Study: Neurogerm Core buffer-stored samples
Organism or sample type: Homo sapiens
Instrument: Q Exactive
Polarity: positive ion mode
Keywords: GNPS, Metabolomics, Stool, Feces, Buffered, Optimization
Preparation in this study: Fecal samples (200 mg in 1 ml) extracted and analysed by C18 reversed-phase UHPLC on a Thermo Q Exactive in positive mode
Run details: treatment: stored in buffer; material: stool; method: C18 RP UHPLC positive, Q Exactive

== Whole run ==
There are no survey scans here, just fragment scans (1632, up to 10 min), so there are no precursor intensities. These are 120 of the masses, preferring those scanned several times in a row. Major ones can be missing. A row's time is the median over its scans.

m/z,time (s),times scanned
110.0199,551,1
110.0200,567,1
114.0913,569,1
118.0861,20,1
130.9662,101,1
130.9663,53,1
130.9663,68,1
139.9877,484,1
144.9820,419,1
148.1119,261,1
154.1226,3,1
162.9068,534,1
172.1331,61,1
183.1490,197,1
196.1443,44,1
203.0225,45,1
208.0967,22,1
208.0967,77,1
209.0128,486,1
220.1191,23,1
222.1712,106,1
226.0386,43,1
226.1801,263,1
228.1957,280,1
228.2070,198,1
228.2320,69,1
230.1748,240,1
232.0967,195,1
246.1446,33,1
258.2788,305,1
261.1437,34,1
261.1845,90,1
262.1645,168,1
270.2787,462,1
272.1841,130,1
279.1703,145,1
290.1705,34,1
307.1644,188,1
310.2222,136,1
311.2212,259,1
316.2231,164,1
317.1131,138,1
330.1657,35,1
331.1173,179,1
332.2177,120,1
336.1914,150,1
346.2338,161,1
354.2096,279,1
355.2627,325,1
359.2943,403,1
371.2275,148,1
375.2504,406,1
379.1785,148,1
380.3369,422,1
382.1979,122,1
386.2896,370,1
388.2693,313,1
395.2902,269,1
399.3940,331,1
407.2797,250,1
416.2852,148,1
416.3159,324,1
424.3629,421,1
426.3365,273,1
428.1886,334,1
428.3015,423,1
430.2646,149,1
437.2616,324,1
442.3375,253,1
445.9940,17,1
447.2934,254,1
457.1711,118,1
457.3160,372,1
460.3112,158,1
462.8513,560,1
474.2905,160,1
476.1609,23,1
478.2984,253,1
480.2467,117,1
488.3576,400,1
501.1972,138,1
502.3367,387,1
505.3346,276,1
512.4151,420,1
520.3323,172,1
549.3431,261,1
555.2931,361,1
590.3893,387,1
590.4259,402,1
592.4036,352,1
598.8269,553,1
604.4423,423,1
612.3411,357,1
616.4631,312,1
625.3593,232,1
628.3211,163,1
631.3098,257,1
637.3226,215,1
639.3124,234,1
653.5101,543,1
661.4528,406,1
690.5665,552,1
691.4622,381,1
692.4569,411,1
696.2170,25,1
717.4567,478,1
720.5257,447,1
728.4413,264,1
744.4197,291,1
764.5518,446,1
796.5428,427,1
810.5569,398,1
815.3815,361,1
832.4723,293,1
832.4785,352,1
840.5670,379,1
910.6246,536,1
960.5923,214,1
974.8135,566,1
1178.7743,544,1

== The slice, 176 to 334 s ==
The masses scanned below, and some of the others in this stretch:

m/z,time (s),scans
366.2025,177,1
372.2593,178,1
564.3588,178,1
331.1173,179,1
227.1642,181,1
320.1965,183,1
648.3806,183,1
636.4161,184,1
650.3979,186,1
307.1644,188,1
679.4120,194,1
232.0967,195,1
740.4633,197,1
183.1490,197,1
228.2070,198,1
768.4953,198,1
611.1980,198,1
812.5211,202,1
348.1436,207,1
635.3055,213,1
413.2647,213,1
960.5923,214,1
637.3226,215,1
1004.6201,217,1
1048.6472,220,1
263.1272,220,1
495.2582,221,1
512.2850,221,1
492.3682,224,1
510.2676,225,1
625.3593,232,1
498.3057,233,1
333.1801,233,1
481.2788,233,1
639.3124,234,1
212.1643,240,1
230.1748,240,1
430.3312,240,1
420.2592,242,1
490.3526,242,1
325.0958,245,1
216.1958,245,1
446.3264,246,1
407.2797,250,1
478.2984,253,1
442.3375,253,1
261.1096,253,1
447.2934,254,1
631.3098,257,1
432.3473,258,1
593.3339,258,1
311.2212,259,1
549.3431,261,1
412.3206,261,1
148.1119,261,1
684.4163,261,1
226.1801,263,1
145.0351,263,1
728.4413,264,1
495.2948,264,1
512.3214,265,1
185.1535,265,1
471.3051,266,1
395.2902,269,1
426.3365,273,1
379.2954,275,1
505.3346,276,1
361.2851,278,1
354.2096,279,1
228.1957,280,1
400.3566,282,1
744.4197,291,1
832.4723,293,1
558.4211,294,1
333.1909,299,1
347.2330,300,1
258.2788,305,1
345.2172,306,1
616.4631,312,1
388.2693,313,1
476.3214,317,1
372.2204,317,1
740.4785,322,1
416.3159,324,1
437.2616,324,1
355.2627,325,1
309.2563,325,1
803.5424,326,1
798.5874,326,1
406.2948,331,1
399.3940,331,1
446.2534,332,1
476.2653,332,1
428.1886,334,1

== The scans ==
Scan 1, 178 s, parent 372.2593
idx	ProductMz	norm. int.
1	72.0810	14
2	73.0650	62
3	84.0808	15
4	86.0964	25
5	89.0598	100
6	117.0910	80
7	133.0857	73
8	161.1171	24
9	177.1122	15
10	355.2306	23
The ion is C16H38NO8+. Estimated probability 1.00. Likely class: Organooxygen compounds.
Peaks:
  177.1122 = C8H17O4+
  161.1171 = C8H17O3+
  133.0857 = C6H13O3+
  117.0910 = C6H13O2+
  89.0598 = C4H9O2+
  73.0650 = C4H9O+

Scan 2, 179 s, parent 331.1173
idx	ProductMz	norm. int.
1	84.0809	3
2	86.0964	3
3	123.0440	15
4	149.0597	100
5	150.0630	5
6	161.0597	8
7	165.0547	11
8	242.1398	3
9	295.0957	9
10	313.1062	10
C18H19O6+; most likely C18H18O6 as [M+H]+. No structure assigned. Estimated probability 0.99. Likely class: Furanoid lignans.
Peaks:
  313.1062 = C18H17O5+ (H2O lost)
  295.0957 = C18H15O4+ (2 H2O lost)
  165.0547 = C9H9O3+
  161.0597 = C10H9O2+
  149.0597 = C9H9O2+
  123.0440 = C7H7O2+
Ranked candidates for C18H18O6 [M+H]+:
  13% 3,4-bis[(3,4-dihydroxyphenyl)methyl]oxolan-2-one, O=C1OCC(Cc2ccc(O)c(O)c2)C1Cc1ccc(O)c(O)c1
  6% O=C1OCC(Cc2cc(O)cc(O)c2)C1Cc1cc(O)cc(O)c1 (in silico)
  81% other

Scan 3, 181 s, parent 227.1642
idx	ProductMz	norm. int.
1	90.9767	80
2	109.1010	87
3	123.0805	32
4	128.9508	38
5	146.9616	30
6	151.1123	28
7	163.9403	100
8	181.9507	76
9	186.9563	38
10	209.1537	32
Tentative composition C13H23O3+. This spectrum alone may not be enough to confirm it. Some main peaks are unassigned, so the spectrum may be mixed.

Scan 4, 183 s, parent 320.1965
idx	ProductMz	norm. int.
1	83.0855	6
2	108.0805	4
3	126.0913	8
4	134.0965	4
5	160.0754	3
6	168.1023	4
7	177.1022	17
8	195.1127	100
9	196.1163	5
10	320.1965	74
Tentative composition C17H26N3O3+. This ion alone may not settle the call. Estimated probability 0.60.
Peaks:
  320.1965 = C17H26N3O3+ precursor
  195.1127 = C10H15N2O2+
  177.1022 = C10H13N2O+
  126.0913 = C7H12NO+
  83.0855 = C6H11+

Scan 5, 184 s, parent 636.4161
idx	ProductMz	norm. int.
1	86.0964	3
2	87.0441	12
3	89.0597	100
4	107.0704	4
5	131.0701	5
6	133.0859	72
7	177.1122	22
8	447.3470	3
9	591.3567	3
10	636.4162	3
C28H62NO14+; most likely C28H58O14 as [M+NH4]+. No structure assigned. Estimated probability 0.94. Likely class: Organooxygen compounds.
Peaks:
  636.4162 = C28H62NO14+ precursor
  177.1122 = C8H17O4+
  133.0859 = C6H13O3+
  131.0701 = C6H11O3+
  89.0597 = C4H9O2+
  87.0441 = C4H7O2+
Ranked candidates for C28H58O14 [M+NH4]+:
  19% CCOCCOCCOCCOCCOCCOCCOCCOCCOCCOCCOCCOCCOCCO
  13% OCCOCCOCCOCCOCCOCCOCCCCOCCOCCOCCOCCOCCOCCO (in silico)
  68% other

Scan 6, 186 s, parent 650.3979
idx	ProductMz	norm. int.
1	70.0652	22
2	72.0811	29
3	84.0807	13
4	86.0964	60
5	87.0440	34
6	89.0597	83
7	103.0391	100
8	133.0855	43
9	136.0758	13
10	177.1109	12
Fragments with one fitting formula: 136.0758 C8H10NO+, 133.0855 C6H13O3+, 103.0391 C4H7O3+, 89.0597 C4H9O2+, 87.0440 C4H7O2+, 86.0964 C5H12N+, 84.0807 C5H10N+, 72.0811 C4H10N+, 70.0652 C4H8N+. Possible markers: 133.0855 (polyethylene glycol unit), 89.0597 (polyethylene glycol unit), 86.0964 (leucine or isoleucine immonium). Formula: undetermined. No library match.

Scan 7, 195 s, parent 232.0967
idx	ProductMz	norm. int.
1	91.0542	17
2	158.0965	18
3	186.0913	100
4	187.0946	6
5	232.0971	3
C13H14NO3+; most likely C13H13NO3 as [M+H]+. No structure assigned. Estimated probability 0.89.
Peaks:
  232.0971 = C13H14NO3+ precursor
  186.0913 = C12H12NO+ (CH2O2 lost)
  158.0965 = C11H12N+ (C2H2O3 lost)
  91.0542 = C7H7+

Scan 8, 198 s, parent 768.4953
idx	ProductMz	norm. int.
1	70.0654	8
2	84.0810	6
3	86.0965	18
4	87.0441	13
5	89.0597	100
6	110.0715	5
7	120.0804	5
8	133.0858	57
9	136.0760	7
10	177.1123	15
C34H74NO17+; most likely C34H70O17 as [M+NH4]+. No structure assigned. Estimated probability 0.80.
Peaks:
  177.1123 = C8H17O4+
  133.0858 = C6H13O3+
  89.0597 = C4H9O2+
  87.0441 = C4H7O2+
Ranked candidates for C34H70O17 [M+NH4]+:
  14% CCOCCOCCOCCOCCOCCOCCOCCOCCOCCOCCOCCOCCOCCOCCOCCOCCO (in silico)
  86% other

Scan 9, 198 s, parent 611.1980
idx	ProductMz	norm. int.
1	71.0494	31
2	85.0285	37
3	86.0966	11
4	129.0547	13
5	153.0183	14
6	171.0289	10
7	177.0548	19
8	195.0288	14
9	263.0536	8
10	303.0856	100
Fragments with one fitting formula: 171.0289 C7H7O5+, 129.0547 C6H9O3+, 86.0966 C5H12N+, 85.0285 C4H5O2+, 71.0494 C4H7O+. Ranked ion formulas (unconfirmed): C29H31N4O11+, score 0.08. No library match.

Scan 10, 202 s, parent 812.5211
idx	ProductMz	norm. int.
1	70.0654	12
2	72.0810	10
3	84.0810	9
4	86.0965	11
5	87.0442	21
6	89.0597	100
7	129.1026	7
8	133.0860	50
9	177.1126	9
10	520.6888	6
Tentative composition C36H78NO18+. This spectrum alone may not be enough to confirm it. Estimated probability 0.67.
Peaks:
  177.1126 = C8H17O4+
  133.0860 = C6H13O3+
  89.0597 = C4H9O2+
  87.0442 = C4H7O2+
Ranked candidates for C36H74O18 [M+NH4]+:
  36% COCCOCCOCCOCCOCCOCCOCCOCCOCCOCCOCCOCCOCCOCCOCCOCCOCCOC
  3% COCCOCCOCCOCCOCCOCC(COCCOCCOCCOCCOCCOC)OCCOCCOCCOCCOCCOC
  61% other

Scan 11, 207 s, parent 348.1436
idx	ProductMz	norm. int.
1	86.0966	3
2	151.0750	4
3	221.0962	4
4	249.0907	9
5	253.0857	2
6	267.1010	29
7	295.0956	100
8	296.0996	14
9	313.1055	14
C18H22NO6+; most likely C18H18O6 as [M+NH4]+. No structure assigned. Estimated probability 0.98.
Peaks:
  295.0956 = C18H15O4+ (2 H2O + NH3 lost)
  267.1010 = C17H15O3+
  249.0907 = C17H13O2+
  221.0962 = C16H13O+
  151.0750 = C9H11O2+

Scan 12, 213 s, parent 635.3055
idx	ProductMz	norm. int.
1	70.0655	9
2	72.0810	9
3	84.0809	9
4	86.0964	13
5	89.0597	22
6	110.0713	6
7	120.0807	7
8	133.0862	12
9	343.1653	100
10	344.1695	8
Tentative composition C34H43N4O8+. Estimated probability 0.70.
Peaks:
  343.1653 = C19H23N2O4+
  120.0807 = C8H10N+
  110.0713 = C5H8N3+
  86.0964 = C5H12N+
  84.0809 = C5H10N+
  72.0810 = C4H10N+
  70.0655 = C4H8N+

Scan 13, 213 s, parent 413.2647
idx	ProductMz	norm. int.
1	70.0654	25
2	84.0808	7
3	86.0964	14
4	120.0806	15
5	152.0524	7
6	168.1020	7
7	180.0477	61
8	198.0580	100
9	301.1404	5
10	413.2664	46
Fragments with one fitting formula: 168.1020 C9H14NO2+, 120.0806 C8H10N+, 86.0964 C5H12N+, 84.0808 C5H10N+, 70.0654 C4H8N+. Possible markers: 70.0654 (proline immonium). Formula: undetermined. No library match.

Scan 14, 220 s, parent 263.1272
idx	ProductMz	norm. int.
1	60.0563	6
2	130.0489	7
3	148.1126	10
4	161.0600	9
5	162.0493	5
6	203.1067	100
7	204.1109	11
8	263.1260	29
C15H19O4+; most likely C15H18O4 as [M+H]+. No structure assigned. Estimated probability 0.74.
Peaks:
  263.1260 = C15H19O4+ precursor
  203.1067 = C13H15O2+ (C2H4O2 lost)
  161.0600 = C10H9O2+

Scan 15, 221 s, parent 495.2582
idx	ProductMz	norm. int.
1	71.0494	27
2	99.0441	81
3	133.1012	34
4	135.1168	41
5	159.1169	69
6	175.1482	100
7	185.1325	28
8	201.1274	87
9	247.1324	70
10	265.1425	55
The ion is C26H39O9+. Estimated probability 0.92.
Peaks:
  265.1425 = C15H21O4+
  247.1324 = C15H19O3+
  201.1274 = C14H17O+
  185.1325 = C14H17+
  175.1482 = C13H19+
  159.1169 = C12H15+
  135.1168 = C10H15+
  133.1012 = C10H13+
  99.0441 = C5H7O2+
  71.0494 = C4H7O+

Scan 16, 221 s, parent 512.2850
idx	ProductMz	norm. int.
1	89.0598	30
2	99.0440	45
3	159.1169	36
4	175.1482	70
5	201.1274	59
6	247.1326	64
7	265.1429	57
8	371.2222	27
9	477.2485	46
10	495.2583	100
Tentative composition C26H42NO9+. This ion alone may not settle the call. Estimated probability 0.87.
Peaks:
  495.2583 = C26H39O9+ (NH3 lost)
  477.2485 = C26H37O8+ (H2O + NH3 lost)
  371.2222 = C23H31O4+
  265.1429 = C15H21O4+
  247.1326 = C15H19O3+
  201.1274 = C14H17O+
  175.1482 = C13H19+
  159.1169 = C12H15+
  99.0440 = C5H7O2+
  89.0598 = C4H9O2+

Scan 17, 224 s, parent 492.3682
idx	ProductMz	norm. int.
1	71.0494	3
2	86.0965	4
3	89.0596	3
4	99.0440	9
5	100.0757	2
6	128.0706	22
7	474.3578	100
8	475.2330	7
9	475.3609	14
C29H50NO5+; most likely C29H49NO5 as [M+H]+. No structure assigned. Estimated probability 0.89. Likely class: Steroids and steroid derivatives.
Peaks:
  474.3578 = C29H48NO4+ (H2O lost)
  128.0706 = C6H10NO2+
  99.0440 = C5H7O2+

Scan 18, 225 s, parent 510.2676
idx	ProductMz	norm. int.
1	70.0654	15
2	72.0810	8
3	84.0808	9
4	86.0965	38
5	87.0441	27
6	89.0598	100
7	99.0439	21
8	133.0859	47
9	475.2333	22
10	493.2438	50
Fragments with one fitting formula: 133.0859 C6H13O3+, 99.0439 C5H7O2+, 89.0598 C4H9O2+, 87.0441 C4H7O2+, 86.0965 C5H12N+, 84.0808 C5H10N+, 72.0810 C4H10N+, 70.0654 C4H8N+. Possible markers: 133.0859 (polyethylene glycol unit), 89.0598 (polyethylene glycol unit), 86.0965 (leucine or isoleucine immonium). Ranked ion formulas (unconfirmed): C26H40NO9+, score 0.45. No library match.

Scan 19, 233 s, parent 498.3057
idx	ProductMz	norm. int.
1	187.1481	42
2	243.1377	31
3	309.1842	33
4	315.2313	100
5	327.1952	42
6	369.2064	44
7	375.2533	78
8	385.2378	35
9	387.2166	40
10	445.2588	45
The ion is C26H44NO8+. Estimated probability 0.93.
Peaks:
  445.2588 = C26H37O6+ (2 H2O + NH3 lost)
  387.2166 = C23H31O5+
  385.2378 = C24H33O4+
  375.2533 = C23H35O4+
  369.2064 = C23H29O4+
  315.2313 = C21H31O2+
  243.1377 = C16H19O2+
  187.1481 = C14H19+

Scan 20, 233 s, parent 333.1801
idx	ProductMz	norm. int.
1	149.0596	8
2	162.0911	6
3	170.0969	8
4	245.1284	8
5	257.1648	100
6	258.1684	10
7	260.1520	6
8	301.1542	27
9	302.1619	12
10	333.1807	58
C18H25N2O4+; most likely C18H24N2O4 as [M+H]+. No structure assigned. Estimated probability 0.97.
Peaks:
  333.1807 = C18H25N2O4+ precursor
  302.1619 = C17H22N2O3+•
  301.1542 = C17H21N2O3+ (CH4O lost)
  257.1648 = C16H21N2O+ (C2H4O3 lost)
  245.1284 = C14H17N2O2+ (C4H8O2 lost)
  170.0969 = C12H12N+
  162.0911 = C10H12NO+
  149.0596 = C9H9O2+

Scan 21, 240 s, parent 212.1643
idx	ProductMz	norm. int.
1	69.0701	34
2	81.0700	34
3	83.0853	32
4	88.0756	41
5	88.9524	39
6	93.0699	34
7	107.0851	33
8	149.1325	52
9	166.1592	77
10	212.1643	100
The ion is C12H22NO2+. Estimated probability 1.00.
Peaks:
  212.1643 = C12H22NO2+ precursor
  166.1592 = C11H20N+ (CH2O2 lost)
  149.1325 = C11H17+ (CH5NO2 lost)
  107.0851 = C8H11+
  93.0699 = C7H9+
  88.0756 = C4H10NO+
  83.0853 = C6H11+
  81.0700 = C6H9+
  69.0701 = C5H9+

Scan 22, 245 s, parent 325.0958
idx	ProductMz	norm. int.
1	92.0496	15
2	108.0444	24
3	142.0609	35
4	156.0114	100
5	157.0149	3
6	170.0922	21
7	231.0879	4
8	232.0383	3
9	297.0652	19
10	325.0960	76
C13H17N4O4S+; most likely C13H16N4O4S as [M+H]+. No structure assigned. Estimated probability 1.00. Likely class: Benzene and substituted derivatives.
Peaks:
  325.0960 = C13H17N4O4S+ precursor
  297.0652 = C11H13N4O4S+ (C2H4 lost)
  170.0922 = C7H12N3O2+
  156.0114 = C6H6NO2S+
  142.0609 = C5H8N3O2+
  108.0444 = C6H6NO+
  92.0496 = C6H6N+
Ranked candidates for C13H16N4O4S [M+H]+:
  9% CCOc1nc(NS(=O)(=O)c2ccc(N)cc2)cc(OC)n1 (in silico)
  5% CCOc1cc(NS(=O)(=O)c2ccc(N)cc2)nc(OC)n1 (in silico)
  3% CCOc1cc(OC)nc(NS(=O)(=O)c2ccc(N)cc2)n1 (in silico)
  83% other

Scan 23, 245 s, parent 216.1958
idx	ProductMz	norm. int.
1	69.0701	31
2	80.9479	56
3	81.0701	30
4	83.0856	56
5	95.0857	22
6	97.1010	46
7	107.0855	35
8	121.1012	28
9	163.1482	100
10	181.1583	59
The ion is C12H26NO2+. Estimated probability 1.00.
Peaks:
  181.1583 = C12H21O+ (H2O + NH3 lost)
  163.1482 = C12H19+ (2 H2O + NH3 lost)
  121.1012 = C9H13+
  107.0855 = C8H11+
  97.1010 = C7H13+
  95.0857 = C7H11+
  83.0856 = C6H11+
  81.0701 = C6H9+
  69.0701 = C5H9+
Ranked candidates for C12H25NO2 [M+H]+:
  15% 12-hydroxydodecanamide, NC(=O)CCCCCCCCCCCO
  7% 3-hydroxydodecanamide, CCCCCCCCCC(O)CC(N)=O
  78% other

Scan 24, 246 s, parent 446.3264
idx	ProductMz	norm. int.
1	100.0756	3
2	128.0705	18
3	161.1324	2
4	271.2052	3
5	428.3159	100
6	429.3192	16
The ion is C27H44NO4+. Estimated probability 1.00. Likely class: Steroids and steroid derivatives.
Peaks:
  428.3159 = C27H42NO3+ (H2O lost)
  128.0705 = C6H10NO2+

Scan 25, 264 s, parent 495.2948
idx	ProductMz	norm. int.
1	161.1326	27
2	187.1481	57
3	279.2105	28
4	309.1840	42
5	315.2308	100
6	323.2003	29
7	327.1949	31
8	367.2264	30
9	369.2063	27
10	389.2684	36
Tentative composition C27H43O8+. This ion alone may not settle the call. Estimated probability 0.85.
Peaks:
  389.2684 = C24H37O4+
  367.2264 = C24H31O3+
  315.2308 = C21H31O2+
  187.1481 = C14H19+
  161.1326 = C12H17+

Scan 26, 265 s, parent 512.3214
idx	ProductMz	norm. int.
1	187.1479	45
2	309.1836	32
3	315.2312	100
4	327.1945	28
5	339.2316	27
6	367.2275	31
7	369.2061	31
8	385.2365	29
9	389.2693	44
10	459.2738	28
C27H46NO8+; most likely C27H42O8 as [M+NH4]+. No structure assigned. Estimated probability 0.87.
Peaks:
  459.2738 = C27H39O6+ (2 H2O + NH3 lost)
  389.2693 = C24H37O4+
  385.2365 = C24H33O4+
  367.2275 = C24H31O3+
  315.2312 = C21H31O2+
  187.1479 = C14H19+

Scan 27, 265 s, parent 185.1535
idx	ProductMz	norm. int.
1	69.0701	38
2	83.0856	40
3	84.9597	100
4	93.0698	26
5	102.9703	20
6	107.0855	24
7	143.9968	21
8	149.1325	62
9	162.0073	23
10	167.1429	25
The ion is C11H21O2+. Estimated probability 1.00.
Peaks:
  167.1429 = C11H19O+ (H2O lost)
  149.1325 = C11H17+ (2 H2O lost)
  107.0855 = C8H11+
  93.0698 = C7H9+
  83.0856 = C6H11+
  69.0701 = C5H9+

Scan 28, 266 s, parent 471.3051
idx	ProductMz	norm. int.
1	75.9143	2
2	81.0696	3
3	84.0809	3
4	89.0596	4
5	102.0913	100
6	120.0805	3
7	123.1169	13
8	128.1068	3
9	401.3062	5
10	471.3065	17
C24H43N2O7+; most likely C24H42N2O7 as [M+H]+. No structure assigned. Estimated probability 0.79.
Peaks:
  471.3065 = C24H43N2O7+ precursor
  123.1169 = C9H15+
  102.0913 = C5H12NO+

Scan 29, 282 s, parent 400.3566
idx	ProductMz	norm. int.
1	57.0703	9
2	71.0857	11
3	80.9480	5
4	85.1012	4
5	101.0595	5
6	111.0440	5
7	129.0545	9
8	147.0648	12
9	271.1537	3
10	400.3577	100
Fragments with one fitting formula: 129.0545 C6H9O3+, 111.0440 C6H7O2+, 101.0595 C5H9O2+, 85.1012 C6H13+, 71.0857 C5H11+, 57.0703 C4H9+. Formula: undetermined. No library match.

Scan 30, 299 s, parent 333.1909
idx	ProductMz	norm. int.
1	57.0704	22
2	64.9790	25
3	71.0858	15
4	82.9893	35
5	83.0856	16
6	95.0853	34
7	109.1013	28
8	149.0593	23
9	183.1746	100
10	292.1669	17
Fragments with one fitting formula: 109.1013 C8H13+, 95.0853 C7H11+, 83.0856 C6H11+, 71.0858 C5H11+, 57.0704 C4H9+. Formula: undetermined. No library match.

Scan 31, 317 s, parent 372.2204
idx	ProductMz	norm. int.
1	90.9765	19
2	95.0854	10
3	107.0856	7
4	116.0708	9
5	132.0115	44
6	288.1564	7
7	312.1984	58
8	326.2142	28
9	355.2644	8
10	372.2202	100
C19H34NO4S+; most likely C19H33NO4S as [M+H]+. No structure assigned. A better scan would help confirm this. Estimated probability 0.80.
Peaks:
  372.2202 = C19H34NO4S+ precursor
  326.2142 = C18H32NO2S+ (CH2O2 lost)
  312.1984 = C17H30NO2S+ (C2H4O2 lost)
  132.0115 = C4H6NO2S+
  116.0708 = C5H10NO2+
  107.0856 = C8H11+
  95.0854 = C7H11+

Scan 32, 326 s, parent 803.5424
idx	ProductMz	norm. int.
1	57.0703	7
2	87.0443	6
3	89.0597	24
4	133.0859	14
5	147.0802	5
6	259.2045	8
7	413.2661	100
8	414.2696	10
Tentative composition C48H76NaO8+. Estimated probability 0.50.
Peaks:
  413.2661 = C24H38NaO4+
  147.0802 = C10H11O+
  87.0443 = C4H7O2+
  57.0703 = C4H9+

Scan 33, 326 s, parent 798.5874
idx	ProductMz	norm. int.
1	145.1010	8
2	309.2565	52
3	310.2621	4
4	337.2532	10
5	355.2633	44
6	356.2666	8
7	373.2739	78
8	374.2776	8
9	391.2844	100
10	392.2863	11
Tentatively 12-Ketolithocholic acid, CC(CCC(=O)O)C1CCC2C3CCC4CC(O)CCC4(C)C3CC(=O)C12C (C24H38O4, [2M+NH4]+). Estimated probability 0.50. Likely class: Steroids and steroid derivatives. This ion alone may not settle the call.
Peaks:
  391.2844 = C24H39O4+
  373.2739 = C24H37O3+
  355.2633 = C24H35O2+
  337.2532 = C24H33O+
  309.2565 = C23H33+
  145.1010 = C11H13+

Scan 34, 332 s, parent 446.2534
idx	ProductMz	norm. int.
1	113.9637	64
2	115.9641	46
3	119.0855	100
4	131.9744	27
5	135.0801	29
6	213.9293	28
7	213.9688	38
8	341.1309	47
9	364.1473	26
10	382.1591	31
Tentative composition C25H36NO6+. Some main peaks are unassigned, so the spectrum may be mixed.

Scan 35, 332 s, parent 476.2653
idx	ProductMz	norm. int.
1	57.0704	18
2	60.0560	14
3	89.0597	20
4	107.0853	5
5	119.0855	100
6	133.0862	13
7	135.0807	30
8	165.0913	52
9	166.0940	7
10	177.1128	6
Fragments with one fitting formula: 165.0913 C10H13O2+, 135.0807 C9H11O+, 133.0862 C6H13O3+, 119.0855 C9H11+, 107.0853 C8H11+, 89.0597 C4H9O2+, 57.0704 C4H9+. Possible markers: 89.0597 (polyethylene glycol unit). Formula: undetermined. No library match.

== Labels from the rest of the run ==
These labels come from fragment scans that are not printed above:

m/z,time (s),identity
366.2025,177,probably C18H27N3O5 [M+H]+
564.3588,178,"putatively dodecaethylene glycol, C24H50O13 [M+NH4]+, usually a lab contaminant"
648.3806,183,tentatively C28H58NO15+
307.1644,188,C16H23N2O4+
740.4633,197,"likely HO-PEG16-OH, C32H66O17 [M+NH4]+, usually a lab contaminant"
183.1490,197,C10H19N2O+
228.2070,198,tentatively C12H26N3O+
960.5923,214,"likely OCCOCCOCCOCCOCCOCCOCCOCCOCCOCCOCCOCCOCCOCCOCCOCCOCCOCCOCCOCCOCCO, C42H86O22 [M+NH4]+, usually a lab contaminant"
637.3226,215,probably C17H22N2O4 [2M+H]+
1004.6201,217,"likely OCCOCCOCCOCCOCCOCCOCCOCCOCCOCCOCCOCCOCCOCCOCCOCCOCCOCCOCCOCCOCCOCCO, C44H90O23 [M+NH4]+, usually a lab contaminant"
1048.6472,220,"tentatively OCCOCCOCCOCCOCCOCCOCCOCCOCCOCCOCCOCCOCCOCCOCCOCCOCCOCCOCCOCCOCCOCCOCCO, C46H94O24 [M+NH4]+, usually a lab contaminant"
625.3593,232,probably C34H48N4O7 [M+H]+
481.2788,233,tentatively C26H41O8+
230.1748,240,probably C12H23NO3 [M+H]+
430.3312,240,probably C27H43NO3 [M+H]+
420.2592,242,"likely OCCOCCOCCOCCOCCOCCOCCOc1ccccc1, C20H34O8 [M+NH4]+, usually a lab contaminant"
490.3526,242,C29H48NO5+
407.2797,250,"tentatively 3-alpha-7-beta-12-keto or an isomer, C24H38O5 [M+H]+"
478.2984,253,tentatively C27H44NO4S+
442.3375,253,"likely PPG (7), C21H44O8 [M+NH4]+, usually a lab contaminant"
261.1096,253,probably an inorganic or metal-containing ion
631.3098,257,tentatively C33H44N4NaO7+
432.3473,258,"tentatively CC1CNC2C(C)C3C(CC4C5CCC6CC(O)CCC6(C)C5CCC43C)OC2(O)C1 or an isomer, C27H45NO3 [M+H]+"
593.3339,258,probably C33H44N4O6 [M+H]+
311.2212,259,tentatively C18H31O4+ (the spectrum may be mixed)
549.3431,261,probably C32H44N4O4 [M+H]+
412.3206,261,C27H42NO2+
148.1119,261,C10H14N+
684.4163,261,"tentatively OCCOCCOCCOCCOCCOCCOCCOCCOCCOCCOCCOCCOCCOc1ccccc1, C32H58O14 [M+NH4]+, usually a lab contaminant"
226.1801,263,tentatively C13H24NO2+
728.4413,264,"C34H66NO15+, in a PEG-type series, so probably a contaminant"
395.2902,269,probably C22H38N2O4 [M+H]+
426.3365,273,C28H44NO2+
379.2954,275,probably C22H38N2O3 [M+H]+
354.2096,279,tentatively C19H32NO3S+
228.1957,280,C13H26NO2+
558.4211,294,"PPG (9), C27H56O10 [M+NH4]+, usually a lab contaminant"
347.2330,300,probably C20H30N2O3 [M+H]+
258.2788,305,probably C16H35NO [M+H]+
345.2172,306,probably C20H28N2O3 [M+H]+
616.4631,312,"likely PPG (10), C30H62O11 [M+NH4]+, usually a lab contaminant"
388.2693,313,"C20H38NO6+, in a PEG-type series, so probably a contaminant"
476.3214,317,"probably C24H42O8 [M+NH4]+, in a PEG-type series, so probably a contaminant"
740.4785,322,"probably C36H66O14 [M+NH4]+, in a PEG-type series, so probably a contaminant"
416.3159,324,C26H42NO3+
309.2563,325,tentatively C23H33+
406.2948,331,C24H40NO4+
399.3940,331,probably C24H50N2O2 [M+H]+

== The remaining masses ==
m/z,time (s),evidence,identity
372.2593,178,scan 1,C16H38NO8+
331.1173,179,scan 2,probably C18H18O6 [M+H]+
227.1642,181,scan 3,tentatively C13H23O3+ (the spectrum may be mixed)
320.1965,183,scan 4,tentatively C17H26N3O3+
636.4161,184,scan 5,"probably C28H58O14 [M+NH4]+, in a PEG-type series, so probably a contaminant"
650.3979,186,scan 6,unassigned
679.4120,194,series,"likely a PEG-type polymer or detergent, one of a series with steps of C2H4O"
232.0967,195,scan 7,probably C13H13NO3 [M+H]+
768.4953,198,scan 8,"probably C34H70O17 [M+NH4]+, in a PEG-type series, so probably a contaminant"
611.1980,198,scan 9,unassigned
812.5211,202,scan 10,"tentatively C36H78NO18+, in a PEG-type series, so probably a contaminant"
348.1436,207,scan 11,probably C18H18O6 [M+NH4]+
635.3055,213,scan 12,tentatively C34H43N4O8+
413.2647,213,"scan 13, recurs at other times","unassigned (perhaps background, or a peak's tail)"
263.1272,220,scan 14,probably C15H18O4 [M+H]+
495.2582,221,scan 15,C26H39O9+
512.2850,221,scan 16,tentatively C26H42NO9+
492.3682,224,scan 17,probably C29H49NO5 [M+H]+
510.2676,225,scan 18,unassigned
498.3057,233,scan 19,C26H44NO8+
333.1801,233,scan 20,probably C18H24N2O4 [M+H]+
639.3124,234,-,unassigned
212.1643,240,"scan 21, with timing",probably [M+H-H2O]+ of the molecule that gives 230.1748 (C12H23NO3)
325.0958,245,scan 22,probably C13H16N4O4S [M+H]+
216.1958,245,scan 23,C12H26NO2+
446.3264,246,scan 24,C27H44NO4+
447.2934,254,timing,"probably [M+Na]+ of the molecule that gives 442.3375 (likely PPG (7)), usually a lab contaminant"
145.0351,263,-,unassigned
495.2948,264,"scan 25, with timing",probably [M+H]+ of the molecule that gives 512.3214 (C27H42O8)
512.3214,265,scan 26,probably C27H42O8 [M+NH4]+
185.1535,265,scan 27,C11H21O2+
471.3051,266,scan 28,probably C24H42N2O7 [M+H]+
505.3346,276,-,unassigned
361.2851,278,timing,probably [M+H-H2O]+ of the molecule that gives 379.2954 (C22H38N2O3)
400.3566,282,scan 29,unassigned
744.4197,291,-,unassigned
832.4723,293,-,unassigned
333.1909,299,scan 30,unassigned
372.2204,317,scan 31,probably C19H33NO4S [M+H]+
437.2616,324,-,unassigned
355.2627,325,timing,probably [M+H-2H2O]+ of the molecule that gives 798.5874 (tentatively 12-Ketolithocholic acid)
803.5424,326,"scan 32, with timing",probably [2M+Na]+ of the molecule that gives 798.5874 (tentatively 12-Ketolithocholic acid)
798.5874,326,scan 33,"tentatively 12-Ketolithocholic acid, C24H38O4 [2M+NH4]+"
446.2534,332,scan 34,tentatively C25H36NO6+ (the spectrum may be mixed)
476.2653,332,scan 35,unassigned
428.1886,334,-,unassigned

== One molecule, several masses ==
- At 240 s, 2 masses probably come from one molecule, C12H23NO3: 230.1748 [M+H]+ and 212.1643 [M+H-H2O]+.
- At 253 s, 2 masses probably come from one molecule, likely PPG (7) (C21H44O8), usually a lab contaminant: 442.3375 [M+NH4]+ and 447.2934 [M+Na]+.
- At 265 s, 2 masses probably come from one molecule, C27H42O8: 512.3214 [M+NH4]+ and 495.2948 [M+H]+.
- At 275 s, 2 masses probably come from one molecule, C22H38N2O3: 379.2954 [M+H]+ and 361.2851 [M+H-H2O]+.
- At 326 s, 3 masses probably come from one molecule, tentatively 12-Ketolithocholic acid (C24H38O4): 798.5874 [2M+NH4]+, 355.2627 [M+H-2H2O]+ and 803.5424 [2M+Na]+.